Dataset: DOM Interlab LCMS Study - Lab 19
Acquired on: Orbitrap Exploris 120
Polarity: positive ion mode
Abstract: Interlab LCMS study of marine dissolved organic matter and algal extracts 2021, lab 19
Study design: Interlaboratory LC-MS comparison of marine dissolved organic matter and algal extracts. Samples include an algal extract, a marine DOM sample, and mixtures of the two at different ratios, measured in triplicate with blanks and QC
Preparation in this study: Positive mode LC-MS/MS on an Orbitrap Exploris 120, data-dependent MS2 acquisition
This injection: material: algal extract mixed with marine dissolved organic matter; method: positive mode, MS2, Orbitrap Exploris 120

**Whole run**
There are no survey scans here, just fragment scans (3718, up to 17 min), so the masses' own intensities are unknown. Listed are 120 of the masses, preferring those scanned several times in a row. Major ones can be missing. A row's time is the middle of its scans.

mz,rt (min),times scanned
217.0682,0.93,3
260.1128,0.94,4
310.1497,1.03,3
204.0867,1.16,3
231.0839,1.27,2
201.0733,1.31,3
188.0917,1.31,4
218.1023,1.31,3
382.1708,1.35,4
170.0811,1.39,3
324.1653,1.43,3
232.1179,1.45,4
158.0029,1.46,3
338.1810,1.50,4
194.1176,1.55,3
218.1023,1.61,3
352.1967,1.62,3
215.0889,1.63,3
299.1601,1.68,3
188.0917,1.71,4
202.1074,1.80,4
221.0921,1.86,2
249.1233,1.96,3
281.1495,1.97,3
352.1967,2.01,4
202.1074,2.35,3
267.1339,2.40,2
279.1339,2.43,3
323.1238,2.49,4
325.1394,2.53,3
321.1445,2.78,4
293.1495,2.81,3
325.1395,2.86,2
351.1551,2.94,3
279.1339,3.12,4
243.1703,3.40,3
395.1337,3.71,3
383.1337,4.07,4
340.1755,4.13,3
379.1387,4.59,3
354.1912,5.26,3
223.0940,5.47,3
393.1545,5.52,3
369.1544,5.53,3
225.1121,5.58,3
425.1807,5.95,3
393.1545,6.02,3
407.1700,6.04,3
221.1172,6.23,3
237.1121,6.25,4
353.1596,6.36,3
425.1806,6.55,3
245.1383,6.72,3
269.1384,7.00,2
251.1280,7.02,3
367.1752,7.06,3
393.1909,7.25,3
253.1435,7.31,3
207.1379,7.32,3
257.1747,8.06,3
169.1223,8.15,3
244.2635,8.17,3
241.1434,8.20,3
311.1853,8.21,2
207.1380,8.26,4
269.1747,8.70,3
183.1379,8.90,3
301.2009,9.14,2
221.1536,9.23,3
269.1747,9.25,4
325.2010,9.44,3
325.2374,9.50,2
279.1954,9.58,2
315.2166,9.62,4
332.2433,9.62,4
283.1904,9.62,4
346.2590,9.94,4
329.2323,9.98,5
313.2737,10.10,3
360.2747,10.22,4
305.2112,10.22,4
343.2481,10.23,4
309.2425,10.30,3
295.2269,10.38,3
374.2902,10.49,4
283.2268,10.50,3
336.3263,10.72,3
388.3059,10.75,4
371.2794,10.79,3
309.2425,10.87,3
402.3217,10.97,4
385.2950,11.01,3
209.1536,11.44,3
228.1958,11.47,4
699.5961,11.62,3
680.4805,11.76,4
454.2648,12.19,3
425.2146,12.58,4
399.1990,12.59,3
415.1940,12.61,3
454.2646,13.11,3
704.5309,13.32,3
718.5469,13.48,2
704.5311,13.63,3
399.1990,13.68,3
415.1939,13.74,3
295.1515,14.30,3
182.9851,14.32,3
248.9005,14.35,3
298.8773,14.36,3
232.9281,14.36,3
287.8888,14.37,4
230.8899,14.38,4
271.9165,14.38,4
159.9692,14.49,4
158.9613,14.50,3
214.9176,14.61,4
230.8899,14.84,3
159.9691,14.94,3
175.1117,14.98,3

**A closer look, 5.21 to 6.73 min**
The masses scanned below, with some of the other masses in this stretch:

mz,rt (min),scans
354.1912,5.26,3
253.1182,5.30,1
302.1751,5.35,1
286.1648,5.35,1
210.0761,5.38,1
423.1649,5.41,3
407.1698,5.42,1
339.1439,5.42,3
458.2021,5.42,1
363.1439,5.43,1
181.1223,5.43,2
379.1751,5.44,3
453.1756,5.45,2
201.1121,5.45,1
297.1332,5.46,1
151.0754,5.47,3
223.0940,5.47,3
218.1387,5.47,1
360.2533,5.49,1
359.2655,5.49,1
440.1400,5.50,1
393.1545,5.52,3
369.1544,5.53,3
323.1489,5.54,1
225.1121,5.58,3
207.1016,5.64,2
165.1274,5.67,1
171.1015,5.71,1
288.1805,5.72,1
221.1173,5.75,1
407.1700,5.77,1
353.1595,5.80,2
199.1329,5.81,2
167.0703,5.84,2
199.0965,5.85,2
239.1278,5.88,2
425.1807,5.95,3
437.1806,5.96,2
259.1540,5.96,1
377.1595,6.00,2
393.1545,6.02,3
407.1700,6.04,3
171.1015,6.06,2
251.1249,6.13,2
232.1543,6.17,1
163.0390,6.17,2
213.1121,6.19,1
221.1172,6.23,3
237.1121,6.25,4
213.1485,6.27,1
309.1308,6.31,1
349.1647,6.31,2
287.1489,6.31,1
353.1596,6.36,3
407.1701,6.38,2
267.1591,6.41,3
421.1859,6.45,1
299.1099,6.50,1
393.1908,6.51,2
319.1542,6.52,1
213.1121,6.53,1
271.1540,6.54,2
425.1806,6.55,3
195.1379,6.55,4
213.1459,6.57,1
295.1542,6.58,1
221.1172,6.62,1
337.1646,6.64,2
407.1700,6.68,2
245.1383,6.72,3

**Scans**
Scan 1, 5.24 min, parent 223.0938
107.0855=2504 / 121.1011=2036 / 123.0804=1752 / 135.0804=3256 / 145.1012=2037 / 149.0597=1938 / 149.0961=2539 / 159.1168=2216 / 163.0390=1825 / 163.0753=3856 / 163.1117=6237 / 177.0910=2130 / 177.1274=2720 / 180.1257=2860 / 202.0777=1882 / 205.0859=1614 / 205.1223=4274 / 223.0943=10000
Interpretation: Ion formula probably C10H16NaO4+.
Assigned peaks:
- 107.0855: C8H11+ (C2H5NaO4 lost)
- 135.0804: C9H11O+
- 149.0597: C9H9O2+
- 149.0961: C10H13O+
- 163.0753: C10H11O2+
- 223.0943: precursor

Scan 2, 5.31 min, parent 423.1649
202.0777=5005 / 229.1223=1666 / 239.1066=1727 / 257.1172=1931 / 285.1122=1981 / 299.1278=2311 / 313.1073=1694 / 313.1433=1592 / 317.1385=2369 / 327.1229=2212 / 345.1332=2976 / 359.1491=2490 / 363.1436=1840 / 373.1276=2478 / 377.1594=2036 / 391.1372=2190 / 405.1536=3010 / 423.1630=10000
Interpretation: C21H27O9+; most likely C21H26O9 as [M+H]+. No structure assigned.
Assigned peaks:
- 229.1223: C15H17O2+ (C6H10O7 lost)
- 239.1066: C16H15O2+ (C5H12O7 lost)
- 257.1172: C16H17O3+ (C5H10O6 lost)
- 285.1122: C17H17O4+ (C4H10O5 lost)
- 299.1278: C18H19O4+ (C3H8O5 lost)
- 313.1073: C18H17O5+
- 313.1433: C19H21O4+ (C2H6O5 lost)
- 317.1385: C18H21O5+ (C3H6O4 lost)
- 327.1229: C19H19O5+
- 345.1332: C19H21O6+ (C2H6O3 lost)
- 359.1491: C20H23O6+ (CH2O2 + H2O lost)
- 363.1436: C19H23O7+ (C2H4O2 lost)
- 373.1276: C20H21O7+
- 377.1594: C20H25O7+ (CH2O2 lost)
- 405.1536: C21H25O8+ (H2O lost)
- 423.1630: precursor

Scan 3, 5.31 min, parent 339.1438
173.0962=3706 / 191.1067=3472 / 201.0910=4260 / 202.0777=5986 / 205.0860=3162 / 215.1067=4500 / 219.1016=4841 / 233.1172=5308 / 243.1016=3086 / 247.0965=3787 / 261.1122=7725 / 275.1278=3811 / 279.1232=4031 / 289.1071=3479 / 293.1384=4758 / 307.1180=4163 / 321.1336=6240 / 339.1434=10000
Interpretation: C17H23O7+; most likely C17H22O7 as [M+H]+. No structure assigned.
Assigned peaks:
- 173.0962: C12H13O+ (C5H10O6 lost)
- 191.1067: C12H15O2+ (C5H8O5 lost)
- 201.0910: C13H13O2+ (C4H10O5 lost)
- 205.0860: C12H13O3+ (C5H10O4 lost)
- 215.1067: C14H15O2+ (C3H8O5 lost)
- 219.1016: C13H15O3+ (C4H8O4 lost)
- 233.1172: C14H17O3+ (C3H6O4 lost)
- 243.1016: C15H15O3+
- 247.0965: C14H15O4+ (C3H8O3 lost)
- 261.1122: C15H17O4+ (C2H6O3 lost)
- 275.1278: C16H19O4+ (CH2O2 + H2O lost)
- 279.1232: C15H19O5+ (C2H4O2 lost)
- 289.1071: C16H17O5+
- 293.1384: C16H21O5+ (CH2O2 lost)
- 307.1180: C16H19O6+ (CH4O lost)
- 321.1336: C17H21O6+ (H2O lost)
- 339.1434: precursor

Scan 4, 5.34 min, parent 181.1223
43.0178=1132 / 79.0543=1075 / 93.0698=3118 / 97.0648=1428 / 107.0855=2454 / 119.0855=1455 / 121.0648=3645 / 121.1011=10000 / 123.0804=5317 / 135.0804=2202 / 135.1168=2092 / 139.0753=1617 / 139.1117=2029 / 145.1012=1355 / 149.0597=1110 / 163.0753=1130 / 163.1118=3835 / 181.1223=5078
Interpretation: Ion formula C11H17O2+; adduct and structure open.
Assigned peaks:
- 43.0178: C2H3O+ (C9H14O lost)
- 79.0543: C6H7+ (C5H10O2 lost)
- 93.0698: C7H9+ (C4H8O2 lost)
- 97.0648: C6H9O+ (C5H8O lost)
- 107.0855: C8H11+ (C3H6O2 lost)
- 119.0855: C9H11+ (C2H6O2 lost)
- 121.0648: C8H9O+ (C3H8O lost)
- 135.0804: C9H11O+ (C2H6O lost)
- 135.1168: C10H15+ (CH2O2 lost)
- 139.0753: C8H11O2+ (C3H6 lost)
- 139.1117: C9H15O+ (C2H2O lost)
- 145.1012: C11H13+ (2 H2O lost)
- 163.1118: C11H15O+ (H2O lost)
- 181.1223: precursor

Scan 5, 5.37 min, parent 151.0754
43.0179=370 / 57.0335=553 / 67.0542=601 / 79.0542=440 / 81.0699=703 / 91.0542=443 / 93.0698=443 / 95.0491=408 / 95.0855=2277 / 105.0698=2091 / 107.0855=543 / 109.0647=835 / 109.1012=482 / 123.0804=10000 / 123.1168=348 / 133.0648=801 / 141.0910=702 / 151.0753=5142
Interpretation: Ion formula C9H11O2+; adduct and structure open.
Assigned peaks:
- 57.0335: C3H5O+ (C6H6O lost)
- 67.0542: C5H7+ (C4H4O2 lost)
- 79.0542: C6H7+ (C3H4O2 lost)
- 81.0699: C6H9+ (C3H2O2 lost)
- 91.0542: C7H7+ (C2H4O2 lost)
- 93.0698: C7H9+ (C2H2O2 lost)
- 95.0491: C6H7O+ (C3H4O lost)
- 95.0855: C7H11+ (C2O2 lost)
- 105.0698: C8H9+ (CH2O2 lost)
- 107.0855: C8H11+ (CO2 lost)
- 109.0647: C7H9O+ (C2H2O lost)
- 133.0648: C9H9O+ (H2O lost)
- 151.0753: precursor

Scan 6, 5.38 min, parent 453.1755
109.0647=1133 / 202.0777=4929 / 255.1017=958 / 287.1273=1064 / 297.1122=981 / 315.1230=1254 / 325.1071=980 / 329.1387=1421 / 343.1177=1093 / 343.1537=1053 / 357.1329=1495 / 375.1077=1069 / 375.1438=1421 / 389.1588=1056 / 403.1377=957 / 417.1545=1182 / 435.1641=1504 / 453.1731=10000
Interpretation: Ion formula C22H29O10+; adduct and structure open.
Assigned peaks:
- 109.0647: C7H9O+
- 255.1017: C16H15O3+ (C6H14O7 lost)
- 287.1273: C17H19O4+ (C5H10O6 lost)
- 315.1230: C18H19O5+ (C4H10O5 lost)
- 325.1071: C19H17O5+
- 329.1387: C19H21O5+ (C3H8O5 lost)
- 343.1177: C19H19O6+
- 343.1537: C20H23O5+ (C2H6O5 lost)
- 357.1329: C20H21O6+
- 375.1077: C19H19O8+
- 375.1438: C20H23O7+ (C2H6O3 lost)
- 389.1588: C21H25O7+ (CH2O2 + H2O lost)
- 403.1377: C21H23O8+
- 417.1545: C22H25O8+ (2 H2O lost)
- 435.1641: C22H27O9+ (H2O lost)
- 453.1731: precursor

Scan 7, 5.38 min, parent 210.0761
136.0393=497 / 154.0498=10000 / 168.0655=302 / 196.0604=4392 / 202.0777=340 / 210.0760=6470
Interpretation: C10H12NO4+; most likely C10H11NO4 as [M+H]+. No structure assigned.
Assigned peaks:
- 136.0393: C7H6NO2+ (C3H6O2 lost)
- 154.0498: C7H8NO3+ (C3H4O lost)
- 196.0604: C9H10NO4+ (CH2 lost)
- 210.0760: precursor

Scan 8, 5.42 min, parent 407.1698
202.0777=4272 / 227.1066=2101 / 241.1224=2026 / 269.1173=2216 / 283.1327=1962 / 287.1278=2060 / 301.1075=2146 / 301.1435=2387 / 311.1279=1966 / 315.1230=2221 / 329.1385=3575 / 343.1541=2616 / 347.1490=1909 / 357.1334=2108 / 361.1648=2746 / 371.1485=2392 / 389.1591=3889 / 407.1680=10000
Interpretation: Ion formula probably C21H27O8+.
Assigned peaks:
- 227.1066: C15H15O2+ (C6H12O6 lost)
- 241.1224: C16H17O2+ (C5H10O6 lost)
- 269.1173: C17H17O3+ (C4H10O5 lost)
- 283.1327: C18H19O3+ (C3H8O5 lost)
- 287.1278: C17H19O4+ (C4H8O4 lost)
- 301.1075: C17H17O5+ (C4H10O3 lost)
- 301.1435: C18H21O4+ (C3H6O4 lost)
- 311.1279: C19H19O4+
- 315.1230: C18H19O5+ (C3H8O3 lost)
- 329.1385: C19H21O5+ (C2H6O3 lost)
- 343.1541: C20H23O5+ (CH2O2 + H2O lost)
- 347.1490: C19H23O6+ (C2H4O2 lost)
- 357.1334: C20H21O6+
- 361.1648: C20H25O6+ (CH2O2 lost)
- 371.1485: C21H23O6+ (2 H2O lost)
- 389.1591: C21H25O7+ (H2O lost)
- 407.1680: precursor

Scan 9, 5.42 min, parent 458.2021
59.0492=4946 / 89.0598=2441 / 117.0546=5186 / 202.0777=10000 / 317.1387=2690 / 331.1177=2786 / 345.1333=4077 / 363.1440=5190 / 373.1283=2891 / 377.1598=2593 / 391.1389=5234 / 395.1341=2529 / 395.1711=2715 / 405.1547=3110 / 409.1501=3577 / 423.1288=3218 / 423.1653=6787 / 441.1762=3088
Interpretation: Ion formula probably C21H32NO10+. This spectrum alone may not be enough to confirm it.
Assigned peaks:
- 59.0492: C3H7O+
- 89.0598: C4H9O2+
- 117.0546: C5H9O3+
- 317.1387: C18H21O5+
- 331.1177: C18H19O6+
- 345.1333: C19H21O6+
- 363.1440: C19H23O7+
- 373.1283: C20H21O7+
- 377.1598: C20H25O7+
- 391.1389: C20H23O8+
- 395.1341: C19H23O9+
- 395.1711: C20H27O8+ (CH5NO2 lost)
- 405.1547: C21H25O8+ (2 H2O + NH3 lost)
- 409.1501: C20H25O9+
- 423.1653: C21H27O9+ (H2O + NH3 lost)
- 441.1762: C21H29O10+ (NH3 lost)

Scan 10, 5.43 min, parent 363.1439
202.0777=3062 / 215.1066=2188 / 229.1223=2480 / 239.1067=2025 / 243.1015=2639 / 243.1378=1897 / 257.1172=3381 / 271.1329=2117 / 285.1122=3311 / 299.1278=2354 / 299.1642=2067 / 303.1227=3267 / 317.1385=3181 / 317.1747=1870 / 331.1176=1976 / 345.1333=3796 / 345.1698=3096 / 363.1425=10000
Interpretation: Ion formula C19H23O7+; adduct and structure open.
Assigned peaks:
- 215.1066: C14H15O2+ (C5H8O5 lost)
- 229.1223: C15H17O2+ (C4H6O5 lost)
- 239.1067: C16H15O2+ (C3H8O5 lost)
- 243.1015: C15H15O3+ (C4H8O4 lost)
- 243.1378: C16H19O2+ (C3H4O5 lost)
- 257.1172: C16H17O3+ (C3H6O4 lost)
- 271.1329: C17H19O3+ (C2H4O4 lost)
- 285.1122: C17H17O4+ (C2H6O3 lost)
- 299.1278: C18H19O4+ (CH2O2 + H2O lost)
- 303.1227: C17H19O5+ (C2H4O2 lost)
- 317.1385: C18H21O5+ (CH2O2 lost)
- 331.1176: C18H19O6+ (CH4O lost)
- 345.1333: C19H21O6+ (H2O lost)
- 363.1425: precursor

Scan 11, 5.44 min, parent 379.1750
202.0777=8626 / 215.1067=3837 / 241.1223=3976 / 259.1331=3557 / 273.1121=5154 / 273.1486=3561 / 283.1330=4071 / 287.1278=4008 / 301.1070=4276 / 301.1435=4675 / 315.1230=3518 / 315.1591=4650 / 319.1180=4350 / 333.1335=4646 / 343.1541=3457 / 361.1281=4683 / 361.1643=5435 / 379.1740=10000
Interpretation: Ion formula C20H27O7+; adduct and structure open.
Assigned peaks:
- 215.1067: C14H15O2+ (C6H12O5 lost)
- 241.1223: C16H17O2+ (C4H10O5 lost)
- 259.1331: C16H19O3+ (C4H8O4 lost)
- 273.1121: C16H17O4+ (C4H10O3 lost)
- 273.1486: C17H21O3+ (C3H6O4 lost)
- 283.1330: C18H19O3+
- 287.1278: C17H19O4+ (C3H8O3 lost)
- 301.1070: C17H17O5+
- 301.1435: C18H21O4+ (C2H6O3 lost)
- 315.1230: C18H19O5+
- 315.1591: C19H23O4+ (CH2O2 + H2O lost)
- 319.1180: C17H19O6+ (C3H8O lost)
- 333.1335: C18H21O6+ (C2H6O lost)
- 343.1541: C20H23O5+ (2 H2O lost)
- 361.1643: C20H25O6+ (H2O lost)
- 379.1740: precursor

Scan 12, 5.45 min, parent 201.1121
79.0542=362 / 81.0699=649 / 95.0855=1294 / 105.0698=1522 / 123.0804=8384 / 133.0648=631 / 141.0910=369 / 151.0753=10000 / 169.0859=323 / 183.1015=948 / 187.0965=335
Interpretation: Ion formula C10H17O4+; adduct and structure open.
Assigned peaks:
- 81.0699: C6H9+ (C4H8O4 lost)
- 95.0855: C7H11+ (C3H6O4 lost)
- 105.0698: C8H9+
- 133.0648: C9H9O+
- 151.0753: C9H11O2+
- 183.1015: C10H15O3+ (H2O lost)

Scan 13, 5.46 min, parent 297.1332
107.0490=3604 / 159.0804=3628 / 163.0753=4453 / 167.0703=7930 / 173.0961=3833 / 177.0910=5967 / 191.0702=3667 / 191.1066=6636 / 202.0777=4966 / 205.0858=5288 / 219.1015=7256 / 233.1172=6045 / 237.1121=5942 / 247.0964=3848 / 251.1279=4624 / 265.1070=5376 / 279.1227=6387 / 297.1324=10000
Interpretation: Ion formula C15H21O6+; adduct and structure open.
Assigned peaks:
- 107.0490: C7H7O+ (C8H14O5 lost)
- 159.0804: C11H11O+ (C4H10O5 lost)
- 163.0753: C10H11O2+ (C5H10O4 lost)
- 167.0703: C9H11O3+ (C6H10O3 lost)
- 173.0961: C12H13O+ (C3H8O5 lost)
- 177.0910: C11H13O2+ (C4H8O4 lost)
- 191.0702: C11H11O3+ (C4H10O3 lost)
- 191.1066: C12H15O2+ (C3H6O4 lost)
- 205.0858: C12H13O3+ (C3H8O3 lost)
- 219.1015: C13H15O3+ (C2H6O3 lost)
- 233.1172: C14H17O3+ (CH2O2 + H2O lost)
- 237.1121: C13H17O4+ (C2H4O2 lost)
- 247.0964: C14H15O4+
- 251.1279: C14H19O4+ (CH2O2 lost)
- 265.1070: C14H17O5+ (CH4O lost)
- 279.1227: C15H19O5+ (H2O lost)
- 297.1324: precursor

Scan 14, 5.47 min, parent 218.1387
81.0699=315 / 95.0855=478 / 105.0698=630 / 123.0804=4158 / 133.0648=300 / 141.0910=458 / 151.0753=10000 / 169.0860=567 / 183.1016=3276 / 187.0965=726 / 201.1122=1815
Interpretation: Ion formula C10H20NO4+; adduct and structure open.
Assigned peaks:
- 95.0855: C7H11+ (C3H9NO4 lost)
- 105.0698: C8H9+
- 141.0910: C8H13O2+ (C2H7NO2 lost)
- 151.0753: C9H11O2+
- 169.0860: C9H13O3+
- 183.1016: C10H15O3+ (H2O + NH3 lost)
- 187.0965: C9H15O4+ (CH5N lost)
- 201.1122: C10H17O4+ (NH3 lost)

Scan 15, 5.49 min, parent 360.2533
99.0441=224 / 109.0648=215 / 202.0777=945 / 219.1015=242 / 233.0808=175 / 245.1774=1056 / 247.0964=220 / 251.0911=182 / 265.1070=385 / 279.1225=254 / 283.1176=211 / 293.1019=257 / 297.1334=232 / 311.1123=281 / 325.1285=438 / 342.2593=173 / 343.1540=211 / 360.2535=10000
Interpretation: Ion formula probably C22H34NO3+.

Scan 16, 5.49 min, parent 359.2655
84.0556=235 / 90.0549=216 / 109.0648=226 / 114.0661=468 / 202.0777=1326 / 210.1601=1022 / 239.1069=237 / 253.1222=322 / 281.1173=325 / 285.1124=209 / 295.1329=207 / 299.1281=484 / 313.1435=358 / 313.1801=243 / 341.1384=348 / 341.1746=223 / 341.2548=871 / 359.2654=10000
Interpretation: Mass differences fit H2O to 341.2548. Fragments with one fitting formula: 114.0661 C4H8N3O+, 109.0648 C7H9O+, 90.0549 C3H8NO2+, 84.0556 C3H6N3+.

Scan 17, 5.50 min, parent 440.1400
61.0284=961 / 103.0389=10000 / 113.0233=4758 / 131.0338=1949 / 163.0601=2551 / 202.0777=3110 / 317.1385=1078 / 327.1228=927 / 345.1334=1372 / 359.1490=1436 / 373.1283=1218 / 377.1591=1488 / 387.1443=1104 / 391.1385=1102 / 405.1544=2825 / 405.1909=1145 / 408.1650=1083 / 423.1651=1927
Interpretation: Fragments with one fitting formula: 163.0601 C6H11O5+, 131.0338 C5H7O4+, 113.0233 C5H5O3+, 103.0389 C4H7O3+, 61.0284 C2H5O2+. Commonly read as 163.0601 (hexose oxonium), though other structures fit.

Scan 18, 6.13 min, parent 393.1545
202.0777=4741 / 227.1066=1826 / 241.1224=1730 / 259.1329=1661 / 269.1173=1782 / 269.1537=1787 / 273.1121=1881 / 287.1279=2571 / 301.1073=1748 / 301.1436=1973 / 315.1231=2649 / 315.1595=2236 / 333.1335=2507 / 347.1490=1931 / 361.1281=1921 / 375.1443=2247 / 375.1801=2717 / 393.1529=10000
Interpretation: C20H25O8+; most likely C20H24O8 as [M+H]+. No structure assigned.
Assigned peaks:
- 227.1066: C15H15O2+ (C5H10O6 lost)
- 241.1224: C16H17O2+ (C4H8O6 lost)
- 259.1329: C16H19O3+ (C4H6O5 lost)
- 269.1173: C17H17O3+ (C3H8O5 lost)
- 269.1537: C18H21O2+ (C2H4O6 lost)
- 273.1121: C16H17O4+ (C4H8O4 lost)
- 287.1279: C17H19O4+ (C3H6O4 lost)
- 301.1073: C17H17O5+ (C3H8O3 lost)
- 301.1436: C18H21O4+ (C2H4O4 lost)
- 315.1231: C18H19O5+ (C2H6O3 lost)
- 315.1595: C19H23O4+ (CH2O4 lost)
- 333.1335: C18H21O6+ (C2H4O2 lost)
- 347.1490: C19H23O6+ (CH2O2 lost)
- 361.1281: C19H21O7+ (CH4O lost)
- 375.1443: C20H23O7+ (H2O lost)
- 393.1529: precursor

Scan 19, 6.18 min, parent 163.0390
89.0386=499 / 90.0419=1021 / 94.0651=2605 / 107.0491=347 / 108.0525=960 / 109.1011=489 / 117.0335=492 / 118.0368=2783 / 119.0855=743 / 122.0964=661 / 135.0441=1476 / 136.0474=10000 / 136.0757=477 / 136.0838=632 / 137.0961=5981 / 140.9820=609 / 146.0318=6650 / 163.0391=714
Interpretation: Ion formula probably C9H7O3+. Much of the strong signal is not assigned to this ion.

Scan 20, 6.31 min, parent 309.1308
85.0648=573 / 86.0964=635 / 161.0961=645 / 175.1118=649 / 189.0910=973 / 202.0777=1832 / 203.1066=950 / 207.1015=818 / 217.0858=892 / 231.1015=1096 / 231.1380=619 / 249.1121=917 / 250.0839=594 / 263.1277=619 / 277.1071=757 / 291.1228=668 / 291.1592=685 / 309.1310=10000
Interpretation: Fragments with one fitting formula: 86.0964 C5H12N+, 85.0648 C5H9O+. Commonly read as 86.0964 (leucine or isoleucine immonium), though other structures fit.

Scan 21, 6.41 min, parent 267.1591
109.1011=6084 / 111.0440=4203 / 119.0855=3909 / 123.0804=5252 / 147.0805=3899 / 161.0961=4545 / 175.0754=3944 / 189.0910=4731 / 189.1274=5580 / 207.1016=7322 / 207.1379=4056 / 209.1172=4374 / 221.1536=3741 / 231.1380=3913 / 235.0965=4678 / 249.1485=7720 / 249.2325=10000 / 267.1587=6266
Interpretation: Ion formula C15H23O4+; adduct and structure open.
Assigned peaks:
- 109.1011: C8H13+ (C7H10O4 lost)
- 111.0440: C6H7O2+ (C9H16O2 lost)
- 119.0855: C9H11+ (C6H12O4 lost)
- 147.0805: C10H11O+ (C5H12O3 lost)
- 161.0961: C11H13O+ (C4H10O3 lost)
- 189.0910: C12H13O2+
- 189.1274: C13H17O+ (C2H6O3 lost)
- 207.1016: C12H15O3+ (C3H8O lost)
- 207.1379: C13H19O2+ (C2H4O2 lost)
- 209.1172: C12H17O3+ (C3H6O lost)
- 221.1536: C14H21O2+ (CH2O2 lost)
- 231.1380: C15H19O2+ (2 H2O lost)
- 249.1485: C15H21O3+ (H2O lost)
- 267.1587: precursor

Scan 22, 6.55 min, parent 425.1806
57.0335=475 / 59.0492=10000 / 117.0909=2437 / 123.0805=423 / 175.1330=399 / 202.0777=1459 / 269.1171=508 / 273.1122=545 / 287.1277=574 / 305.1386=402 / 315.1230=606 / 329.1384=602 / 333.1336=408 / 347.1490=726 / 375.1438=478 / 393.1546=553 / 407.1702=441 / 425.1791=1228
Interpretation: C21H29O9+; most likely C21H28O9 as [M+H]+. No structure assigned.
Assigned peaks:
- 57.0335: C3H5O+
- 59.0492: C3H7O+
- 117.0909: C6H13O2+
- 273.1122: C16H17O4+ (C5H12O5 lost)
- 287.1277: C17H19O4+ (C4H10O5 lost)
- 305.1386: C17H21O5+ (C4H8O4 lost)
- 315.1230: C18H19O5+
- 329.1384: C19H21O5+
- 333.1336: C18H21O6+ (C3H8O3 lost)
- 347.1490: C19H23O6+ (C2H6O3 lost)
- 375.1438: C20H23O7+
- 393.1546: C20H25O8+ (CH4O lost)
- 407.1702: C21H27O8+ (H2O lost)
- 425.1791: precursor

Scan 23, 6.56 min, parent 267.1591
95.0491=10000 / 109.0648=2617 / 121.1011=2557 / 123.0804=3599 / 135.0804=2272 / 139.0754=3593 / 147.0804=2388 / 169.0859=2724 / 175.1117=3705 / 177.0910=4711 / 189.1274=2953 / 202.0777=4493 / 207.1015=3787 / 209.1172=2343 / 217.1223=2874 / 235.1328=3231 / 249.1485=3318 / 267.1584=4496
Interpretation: C15H23O4+; most likely C15H22O4 as [M+H]+. No structure assigned.
Assigned peaks:
- 95.0491: C6H7O+ (C9H16O3 lost)
- 109.0648: C7H9O+ (C8H14O3 lost)
- 135.0804: C9H11O+ (C6H12O3 lost)
- 139.0754: C8H11O2+ (C7H12O2 lost)
- 147.0804: C10H11O+ (C5H12O3 lost)
- 169.0859: C9H13O3+ (C6H10O lost)
- 175.1117: C12H15O+ (C3H8O3 lost)
- 177.0910: C11H13O2+ (C4H10O2 lost)
- 189.1274: C13H17O+ (C2H6O3 lost)
- 207.1015: C12H15O3+ (C3H8O lost)
- 209.1172: C12H17O3+ (C3H6O lost)
- 217.1223: C14H17O2+
- 235.1328: C14H19O3+ (CH4O lost)
- 249.1485: C15H21O3+ (H2O lost)
- 267.1584: precursor

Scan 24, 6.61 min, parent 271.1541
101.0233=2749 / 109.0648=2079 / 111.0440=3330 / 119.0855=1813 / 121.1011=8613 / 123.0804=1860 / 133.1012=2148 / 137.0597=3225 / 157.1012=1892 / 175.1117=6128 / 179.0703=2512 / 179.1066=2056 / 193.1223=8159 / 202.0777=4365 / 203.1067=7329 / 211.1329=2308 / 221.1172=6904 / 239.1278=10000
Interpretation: C14H23O5+; most likely C14H22O5 as [M+H]+. No structure assigned.
Assigned peaks:
- 101.0233: C4H5O3+ (C10H18O2 lost)
- 109.0648: C7H9O+ (C7H14O4 lost)
- 111.0440: C6H7O2+ (C8H16O3 lost)
- 119.0855: C9H11+ (C5H12O5 lost)
- 133.1012: C10H13+ (C4H10O5 lost)
- 137.0597: C8H9O2+ (C6H14O3 lost)
- 157.1012: C12H13+
- 175.1117: C12H15O+
- 179.1066: C11H15O2+ (C3H8O3 lost)
- 193.1223: C12H17O2+ (C2H6O3 lost)
- 203.1067: C13H15O2+
- 211.1329: C12H19O3+ (C2H4O2 lost)
- 221.1172: C13H17O3+
- 239.1278: C13H19O4+ (CH4O lost)

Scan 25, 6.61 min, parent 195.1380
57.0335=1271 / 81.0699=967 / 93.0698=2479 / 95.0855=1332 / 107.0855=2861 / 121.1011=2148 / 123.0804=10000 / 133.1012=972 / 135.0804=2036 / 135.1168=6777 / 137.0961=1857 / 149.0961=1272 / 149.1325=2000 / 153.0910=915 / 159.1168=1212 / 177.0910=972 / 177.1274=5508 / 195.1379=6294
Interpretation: Ion formula C12H19O2+; adduct and structure open.
Assigned peaks:
- 57.0335: C3H5O+ (C9H14O lost)
- 81.0699: C6H9+ (C6H10O2 lost)
- 93.0698: C7H9+ (C5H10O2 lost)
- 95.0855: C7H11+ (C5H8O2 lost)
- 107.0855: C8H11+ (C4H8O2 lost)
- 133.1012: C10H13+ (C2H6O2 lost)
- 135.0804: C9H11O+ (C3H8O lost)
- 135.1168: C10H15+ (C2H4O2 lost)
- 137.0961: C9H13O+ (C3H6O lost)
- 149.0961: C10H13O+ (C2H6O lost)
- 149.1325: C11H17+ (CH2O2 lost)
- 153.0910: C9H13O2+ (C3H6 lost)
- 159.1168: C12H15+ (2 H2O lost)
- 177.1274: C12H17O+ (H2O lost)
- 195.1379: precursor

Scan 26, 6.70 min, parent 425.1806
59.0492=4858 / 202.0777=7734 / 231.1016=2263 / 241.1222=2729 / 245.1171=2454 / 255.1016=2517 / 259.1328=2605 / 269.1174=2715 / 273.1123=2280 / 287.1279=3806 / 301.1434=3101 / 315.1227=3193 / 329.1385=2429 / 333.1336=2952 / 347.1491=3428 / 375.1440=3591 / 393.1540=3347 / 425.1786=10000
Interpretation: C21H29O9+; most likely C21H28O9 as [M+H]+. No structure assigned.
Assigned peaks:
- 59.0492: C3H7O+
- 231.1016: C14H15O3+ (C7H14O6 lost)
- 241.1222: C16H17O2+ (C5H12O7 lost)
- 245.1171: C15H17O3+ (C6H12O6 lost)
- 259.1328: C16H19O3+ (C5H10O6 lost)
- 273.1123: C16H17O4+ (C5H12O5 lost)
- 287.1279: C17H19O4+ (C4H10O5 lost)
- 301.1434: C18H21O4+ (C3H8O5 lost)
- 315.1227: C18H19O5+
- 329.1385: C19H21O5+
- 333.1336: C18H21O6+ (C3H8O3 lost)
- 347.1491: C19H23O6+ (C2H6O3 lost)
- 375.1440: C20H23O7+
- 393.1540: C20H25O8+ (CH4O lost)
- 425.1786: precursor

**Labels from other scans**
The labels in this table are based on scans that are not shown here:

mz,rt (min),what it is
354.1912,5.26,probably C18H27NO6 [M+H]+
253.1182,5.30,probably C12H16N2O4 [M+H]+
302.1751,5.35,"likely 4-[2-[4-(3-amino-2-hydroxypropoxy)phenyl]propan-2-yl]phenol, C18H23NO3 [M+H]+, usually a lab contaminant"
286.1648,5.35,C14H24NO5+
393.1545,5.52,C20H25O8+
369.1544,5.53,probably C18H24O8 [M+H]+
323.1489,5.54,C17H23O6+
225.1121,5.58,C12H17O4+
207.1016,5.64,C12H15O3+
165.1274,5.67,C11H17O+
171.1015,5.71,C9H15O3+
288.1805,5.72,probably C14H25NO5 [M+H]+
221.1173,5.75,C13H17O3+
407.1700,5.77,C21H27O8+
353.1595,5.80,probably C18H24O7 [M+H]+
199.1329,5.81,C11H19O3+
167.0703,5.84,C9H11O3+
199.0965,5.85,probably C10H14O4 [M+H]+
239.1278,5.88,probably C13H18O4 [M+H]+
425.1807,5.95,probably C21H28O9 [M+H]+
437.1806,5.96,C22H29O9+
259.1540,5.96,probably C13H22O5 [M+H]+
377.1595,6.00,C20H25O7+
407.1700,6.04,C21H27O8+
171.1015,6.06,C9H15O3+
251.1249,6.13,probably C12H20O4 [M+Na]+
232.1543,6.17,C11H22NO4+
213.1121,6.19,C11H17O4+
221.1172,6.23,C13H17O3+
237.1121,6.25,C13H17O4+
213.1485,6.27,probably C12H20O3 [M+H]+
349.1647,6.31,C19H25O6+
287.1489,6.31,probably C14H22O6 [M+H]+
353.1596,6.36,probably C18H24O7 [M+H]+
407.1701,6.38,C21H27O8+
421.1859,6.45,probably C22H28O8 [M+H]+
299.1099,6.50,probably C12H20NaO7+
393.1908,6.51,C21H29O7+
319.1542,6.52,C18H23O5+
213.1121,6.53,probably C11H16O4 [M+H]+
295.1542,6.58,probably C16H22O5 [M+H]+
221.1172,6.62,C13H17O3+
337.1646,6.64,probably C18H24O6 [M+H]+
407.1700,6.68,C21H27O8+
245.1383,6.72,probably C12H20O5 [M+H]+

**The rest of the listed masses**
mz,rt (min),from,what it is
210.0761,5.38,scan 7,probably C10H11NO4 [M+H]+
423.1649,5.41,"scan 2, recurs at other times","probably C21H26O9 [M+H]+ (perhaps background, or a peak's tail)"
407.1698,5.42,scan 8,tentatively C21H27O8+
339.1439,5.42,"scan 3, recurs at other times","probably C17H22O7 [M+H]+ (perhaps background, or a peak's tail)"
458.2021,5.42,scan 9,tentatively C21H32NO10+
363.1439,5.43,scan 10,C19H23O7+
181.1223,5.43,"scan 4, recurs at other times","C11H17O2+ (perhaps background, or a peak's tail)"
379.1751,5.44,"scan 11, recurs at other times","C20H27O7+ (perhaps background, or a peak's tail)"
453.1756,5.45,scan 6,C22H29O10+
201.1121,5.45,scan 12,C10H17O4+
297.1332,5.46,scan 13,C15H21O6+
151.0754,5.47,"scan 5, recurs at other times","C9H11O2+ (perhaps background, or a peak's tail)"
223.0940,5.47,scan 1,tentatively C10H16NaO4+
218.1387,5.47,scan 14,C10H20NO4+
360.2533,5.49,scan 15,tentatively C22H34NO3+
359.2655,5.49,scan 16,unlabelled
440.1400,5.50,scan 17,unlabelled
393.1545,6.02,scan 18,probably C20H24O8 [M+H]+
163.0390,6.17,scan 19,tentatively C9H7O3+ (the spectrum may be mixed)
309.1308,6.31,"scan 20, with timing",probably [M+Na]+ of the molecule that gives 287.1489 (C14H22O6)
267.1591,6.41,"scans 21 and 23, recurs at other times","probably C15H22O4 [M+H]+ (perhaps background, or a peak's tail)"
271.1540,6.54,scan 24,probably C14H22O5 [M+H]+
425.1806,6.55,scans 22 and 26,probably C21H28O9 [M+H]+
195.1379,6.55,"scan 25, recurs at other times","C12H19O2+ (perhaps background, or a peak's tail)"
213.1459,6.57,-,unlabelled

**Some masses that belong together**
- At 6.31 min, 2 masses probably come from one molecule, C14H22O6: 287.1489 [M+H]+ and 309.1308 [M+Na]+.